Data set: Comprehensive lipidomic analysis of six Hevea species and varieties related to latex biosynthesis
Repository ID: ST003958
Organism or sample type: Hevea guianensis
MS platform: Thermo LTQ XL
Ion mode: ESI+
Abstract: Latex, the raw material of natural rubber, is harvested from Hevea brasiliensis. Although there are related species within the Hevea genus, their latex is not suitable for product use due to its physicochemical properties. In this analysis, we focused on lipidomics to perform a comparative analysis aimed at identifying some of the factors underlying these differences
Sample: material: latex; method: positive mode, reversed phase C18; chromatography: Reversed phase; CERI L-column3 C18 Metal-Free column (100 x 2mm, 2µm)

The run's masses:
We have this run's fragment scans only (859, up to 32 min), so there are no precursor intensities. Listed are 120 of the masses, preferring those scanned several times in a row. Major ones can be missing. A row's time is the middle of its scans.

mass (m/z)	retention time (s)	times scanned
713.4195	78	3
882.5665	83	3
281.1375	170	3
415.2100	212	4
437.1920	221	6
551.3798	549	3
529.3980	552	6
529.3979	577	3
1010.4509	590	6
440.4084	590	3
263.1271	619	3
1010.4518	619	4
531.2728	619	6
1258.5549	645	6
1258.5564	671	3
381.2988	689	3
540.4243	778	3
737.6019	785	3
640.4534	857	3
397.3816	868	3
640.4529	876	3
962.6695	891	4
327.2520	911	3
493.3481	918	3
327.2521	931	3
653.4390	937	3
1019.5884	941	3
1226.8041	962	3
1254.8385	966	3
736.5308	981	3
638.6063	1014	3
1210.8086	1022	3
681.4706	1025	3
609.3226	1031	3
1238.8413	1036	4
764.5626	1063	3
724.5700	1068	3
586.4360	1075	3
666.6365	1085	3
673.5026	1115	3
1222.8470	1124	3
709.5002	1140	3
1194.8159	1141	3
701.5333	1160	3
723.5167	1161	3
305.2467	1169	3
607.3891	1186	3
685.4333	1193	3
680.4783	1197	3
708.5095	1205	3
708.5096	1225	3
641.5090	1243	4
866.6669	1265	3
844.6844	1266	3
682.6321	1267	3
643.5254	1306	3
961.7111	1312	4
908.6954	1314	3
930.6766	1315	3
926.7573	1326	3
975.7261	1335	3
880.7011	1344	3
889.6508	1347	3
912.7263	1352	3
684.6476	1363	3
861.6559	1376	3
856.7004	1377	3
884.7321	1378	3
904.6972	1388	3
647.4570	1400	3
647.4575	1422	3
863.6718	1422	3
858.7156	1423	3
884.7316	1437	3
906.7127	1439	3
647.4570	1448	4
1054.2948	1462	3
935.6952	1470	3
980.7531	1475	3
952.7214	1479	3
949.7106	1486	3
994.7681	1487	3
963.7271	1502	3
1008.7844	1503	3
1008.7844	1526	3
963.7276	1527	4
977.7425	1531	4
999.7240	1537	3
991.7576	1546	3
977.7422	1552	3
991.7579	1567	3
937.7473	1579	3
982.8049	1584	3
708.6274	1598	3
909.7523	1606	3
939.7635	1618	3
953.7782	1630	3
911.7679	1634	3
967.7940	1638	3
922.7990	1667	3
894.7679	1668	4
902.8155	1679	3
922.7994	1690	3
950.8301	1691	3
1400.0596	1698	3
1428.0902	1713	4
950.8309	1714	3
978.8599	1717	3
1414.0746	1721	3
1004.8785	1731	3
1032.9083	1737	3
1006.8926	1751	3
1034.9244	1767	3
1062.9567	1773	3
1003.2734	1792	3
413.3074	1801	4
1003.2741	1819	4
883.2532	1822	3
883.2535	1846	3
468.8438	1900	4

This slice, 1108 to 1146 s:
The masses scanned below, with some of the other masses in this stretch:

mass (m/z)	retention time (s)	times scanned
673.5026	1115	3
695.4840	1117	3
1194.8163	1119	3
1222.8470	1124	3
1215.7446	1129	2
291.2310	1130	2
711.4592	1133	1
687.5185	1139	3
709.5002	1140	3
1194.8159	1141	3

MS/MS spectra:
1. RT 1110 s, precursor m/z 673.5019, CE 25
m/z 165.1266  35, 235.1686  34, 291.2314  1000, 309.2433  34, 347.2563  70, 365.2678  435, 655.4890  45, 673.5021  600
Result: The ion is C41H69O7+.

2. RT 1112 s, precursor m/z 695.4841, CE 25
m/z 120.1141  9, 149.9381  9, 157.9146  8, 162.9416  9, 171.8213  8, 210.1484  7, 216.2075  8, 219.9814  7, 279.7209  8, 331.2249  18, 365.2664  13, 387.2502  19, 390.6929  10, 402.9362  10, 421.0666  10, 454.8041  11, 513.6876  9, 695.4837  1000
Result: The ion is C41H68NaO7+. Another ion of the same compound would help confirm this.

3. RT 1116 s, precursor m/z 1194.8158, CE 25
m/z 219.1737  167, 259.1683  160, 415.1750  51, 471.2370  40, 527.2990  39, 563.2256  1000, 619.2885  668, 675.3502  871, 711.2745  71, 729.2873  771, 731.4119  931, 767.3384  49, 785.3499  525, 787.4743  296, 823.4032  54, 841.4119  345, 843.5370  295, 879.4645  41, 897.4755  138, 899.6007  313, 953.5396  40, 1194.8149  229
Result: Ion formula probably C73H112NO12+. Confidence 0.35.
Peaks:
- 1194.8149: C73H112NO12+ precursor
- 897.4755: C53H69O12+
- 843.5370: C52H75O9+
- 841.4119: C49H61O12+
- 787.4743: C48H67O9+
- 785.3499: C45H53O12+
- 731.4119: C44H59O9+
- 729.2873: C41H45O12+
- 675.3502: C40H51O9+
- 259.1683: C17H23O2+
- 219.1737: C15H23O+

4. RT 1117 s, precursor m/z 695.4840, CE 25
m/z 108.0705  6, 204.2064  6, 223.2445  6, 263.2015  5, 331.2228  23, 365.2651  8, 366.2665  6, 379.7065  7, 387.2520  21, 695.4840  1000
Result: Ion C41H68NaO7+, likely [M+Na]+ of C41H68O7; structure open. Another ion of the same compound would help confirm this. Confidence 0.92.
Peaks:
- 695.4840: C41H68NaO7+ precursor
- 387.2520: C24H35O4+
- 365.2651: C20H38NaO4+
- 331.2228: C19H32NaO3+

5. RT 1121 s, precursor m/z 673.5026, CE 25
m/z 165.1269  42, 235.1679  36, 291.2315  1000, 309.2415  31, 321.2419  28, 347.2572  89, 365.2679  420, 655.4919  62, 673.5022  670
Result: Elutes with scan 4, and the two masses fit one molecule, C41H68O7, as [M+Na]+ there and [M+H]+ here. That would make the ion C41H69O7+.

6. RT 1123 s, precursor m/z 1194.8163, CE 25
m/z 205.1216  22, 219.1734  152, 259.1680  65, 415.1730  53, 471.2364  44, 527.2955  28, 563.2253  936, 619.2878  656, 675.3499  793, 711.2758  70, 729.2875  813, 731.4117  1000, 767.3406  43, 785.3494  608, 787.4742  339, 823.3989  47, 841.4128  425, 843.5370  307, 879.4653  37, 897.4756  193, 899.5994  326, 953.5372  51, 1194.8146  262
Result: Best structure, with high confidence: Antioxidant 1010, CC(C)(C)c1cc(CCC(=O)OCC(COC(=O)CCc2cc(C(C)(C)C)c(O)c(C(C)(C)C)c2)(COC(=O)CCc2cc(C(C)(C)C)c(O)c(C(C)(C)C)c2)COC(=O)CCc2cc(C(C)(C)C)c(O)c(C(C)(C)C)c2)cc(C(C)(C)C)c1O (C73H108O12, [M+NH4]+). Confidence 0.94.
Peaks:
- 1194.8146: C73H112NO12+ precursor
- 953.5372: C57H77O12+
- 899.5994: C56H83O9+
- 897.4756: C53H69O12+
- 843.5370: C52H75O9+
- 841.4128: C49H61O12+
- 787.4742: C48H67O9+
- 785.3494: C45H53O12+
- 731.4117: C44H59O9+
- 729.2875: C41H45O12+
- 675.3499: C40H51O9+
- 471.2364: C27H35O7+
- 415.1730: C23H27O7+
- 259.1680: C17H23O2+
- 219.1734: C15H23O+ (piece *Cc1cc(C(C)(C)C)c(O)c(C(C)(C)C)c1)

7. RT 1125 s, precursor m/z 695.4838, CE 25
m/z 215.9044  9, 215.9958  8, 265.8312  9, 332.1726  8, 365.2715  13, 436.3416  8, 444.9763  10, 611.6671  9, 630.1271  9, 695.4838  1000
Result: The ion is C41H68NaO7+. Another ion of the same compound would help confirm this.

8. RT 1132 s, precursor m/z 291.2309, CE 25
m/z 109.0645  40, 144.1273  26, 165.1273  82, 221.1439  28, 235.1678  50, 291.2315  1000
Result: Ion formula probably C19H31O2+. Confidence 0.83.
Candidates for C19H30O2 [M+H]+, with the chance of each:
- 0.14 p-Tolyl laurate, CCCCCCCCCCCC(=O)Oc1ccc(C)cc1
- 0.86 none of these
Peaks:
- 291.2315: C19H31O2+ precursor
- 235.1678: C15H23O2+ (C4H8 lost)
- 165.1273: C11H17O+ (C8H14O lost)
- 109.0645: C7H9O+ (C12H22O lost)

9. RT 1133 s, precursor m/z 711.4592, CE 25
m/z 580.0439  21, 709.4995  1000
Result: Ion formula probably C41H68KO7+. Another ion of the same compound would help confirm this. Some main peaks are unassigned, so the spectrum may be mixed.

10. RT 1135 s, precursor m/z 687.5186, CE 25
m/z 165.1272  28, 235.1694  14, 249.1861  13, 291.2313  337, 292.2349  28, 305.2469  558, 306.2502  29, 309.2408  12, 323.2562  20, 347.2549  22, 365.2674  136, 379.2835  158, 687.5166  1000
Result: Ion C42H71O7+, likely [M+H]+ of C42H70O7; structure open. Confidence 0.99.
Candidates for C42H70O7 [M+H]+, with the chance of each:
- 0.12 CCCCCc1cc(C)c(CCCCCCCCC(=O)OC(CO)COC(=O)CCCCCCCCc2oc(CCCCC)c(C)c2C)o1
- 0.12 CCCCCc1cc(C)c(CCCCCCCCC(=O)OCC(CO)OC(=O)CCCCCCCCc2oc(CCCCC)c(C)c2C)o1
- 0.04 CCCCCc1cc(C)c(CCCCCCCCC(=O)OCC(CO)OC(=O)CCCCCCCCCCc2oc(CCC)c(C)c2C)o1
- 0.72 none of these
Peaks:
- 687.5166: C42H71O7+ precursor
- 379.2835: C23H39O4+
- 365.2674: C22H37O4+
- 305.2469: C20H33O2+
- 291.2313: C19H31O2+
- 165.1272: C11H17O+

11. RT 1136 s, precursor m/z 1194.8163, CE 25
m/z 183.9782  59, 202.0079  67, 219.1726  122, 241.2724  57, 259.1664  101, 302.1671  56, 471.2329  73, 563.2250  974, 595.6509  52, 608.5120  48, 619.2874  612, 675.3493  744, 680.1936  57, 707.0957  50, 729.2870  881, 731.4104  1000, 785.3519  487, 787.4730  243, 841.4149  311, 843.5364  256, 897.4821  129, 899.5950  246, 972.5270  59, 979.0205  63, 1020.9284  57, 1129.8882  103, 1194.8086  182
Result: Best structure, with high confidence: Antioxidant 1010, CC(C)(C)c1cc(CCC(=O)OCC(COC(=O)CCc2cc(C(C)(C)C)c(O)c(C(C)(C)C)c2)(COC(=O)CCc2cc(C(C)(C)C)c(O)c(C(C)(C)C)c2)COC(=O)CCc2cc(C(C)(C)C)c(O)c(C(C)(C)C)c2)cc(C(C)(C)C)c1O (C73H108O12, [M+NH4]+). Confidence 0.93.
Peaks:
- 1194.8086: C73H112NO12+ precursor
- 843.5364: C52H75O9+
- 787.4730: C48H67O9+
- 731.4104: C44H59O9+
- 729.2870: C41H45O12+
- 675.3493: C40H51O9+
- 219.1726: C15H23O+ (piece *Cc1cc(C(C)(C)C)c(O)c(C(C)(C)C)c1)

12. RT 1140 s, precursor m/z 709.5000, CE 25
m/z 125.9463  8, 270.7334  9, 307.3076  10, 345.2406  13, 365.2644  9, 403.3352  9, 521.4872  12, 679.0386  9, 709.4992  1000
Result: Comes out with scan 10, and together they fit one molecule, C42H70O7, as [M+H]+ there and [M+Na]+ here. So this ion is probably C42H70NaO7+.

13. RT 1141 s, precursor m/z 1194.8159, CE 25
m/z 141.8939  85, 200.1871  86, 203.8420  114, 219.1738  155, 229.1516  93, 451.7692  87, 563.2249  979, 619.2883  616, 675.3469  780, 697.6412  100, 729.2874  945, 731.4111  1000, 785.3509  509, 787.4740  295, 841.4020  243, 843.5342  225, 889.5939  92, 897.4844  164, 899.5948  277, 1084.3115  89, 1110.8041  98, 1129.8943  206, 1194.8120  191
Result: Best structure, with high confidence: Antioxidant 1010, CC(C)(C)c1cc(CCC(=O)OCC(COC(=O)CCc2cc(C(C)(C)C)c(O)c(C(C)(C)C)c2)(COC(=O)CCc2cc(C(C)(C)C)c(O)c(C(C)(C)C)c2)COC(=O)CCc2cc(C(C)(C)C)c(O)c(C(C)(C)C)c2)cc(C(C)(C)C)c1O (C73H108O12, [M+NH4]+).

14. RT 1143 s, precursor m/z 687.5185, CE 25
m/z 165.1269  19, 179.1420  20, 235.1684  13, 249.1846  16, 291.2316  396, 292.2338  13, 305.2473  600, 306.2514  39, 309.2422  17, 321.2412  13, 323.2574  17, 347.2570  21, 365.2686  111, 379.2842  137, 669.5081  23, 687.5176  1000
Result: The ion is C42H71O7+.

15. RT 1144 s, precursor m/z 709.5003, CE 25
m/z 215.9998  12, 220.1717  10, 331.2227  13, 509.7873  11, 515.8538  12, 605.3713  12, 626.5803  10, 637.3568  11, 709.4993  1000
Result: Comes out with scan 10, and together they fit one molecule, C42H70O7, as [M+H]+ there and [M+Na]+ here. The ion is then C42H70NaO7+.

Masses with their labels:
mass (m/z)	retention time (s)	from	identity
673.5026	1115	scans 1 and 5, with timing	probably [M+H]+ of the molecule that gives 695.4840 (C41H68O7)
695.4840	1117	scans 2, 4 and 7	probably C41H68O7 [M+Na]+
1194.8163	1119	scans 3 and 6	Antioxidant 1010, C73H108O12 [M+NH4]+, usually a lab contaminant
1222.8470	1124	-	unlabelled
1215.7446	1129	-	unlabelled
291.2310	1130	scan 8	tentatively C19H31O2+
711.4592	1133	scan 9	tentatively C41H68KO7+ (the spectrum may be mixed)
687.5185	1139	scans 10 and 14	probably C42H70O7 [M+H]+
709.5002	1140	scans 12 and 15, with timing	probably [M+Na]+ of the molecule that gives 687.5185 (C42H70O7)
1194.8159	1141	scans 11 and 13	Antioxidant 1010, C73H108O12 [M+NH4]+, usually a lab contaminant

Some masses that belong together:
- At 1117 s, 2 masses probably come from one molecule, C41H68O7: 695.4840 [M+Na]+ and 673.5026 [M+H]+.
- At 1139 s, 2 masses probably come from one molecule, C42H70O7: 687.5185 [M+H]+ and 709.5002 [M+Na]+.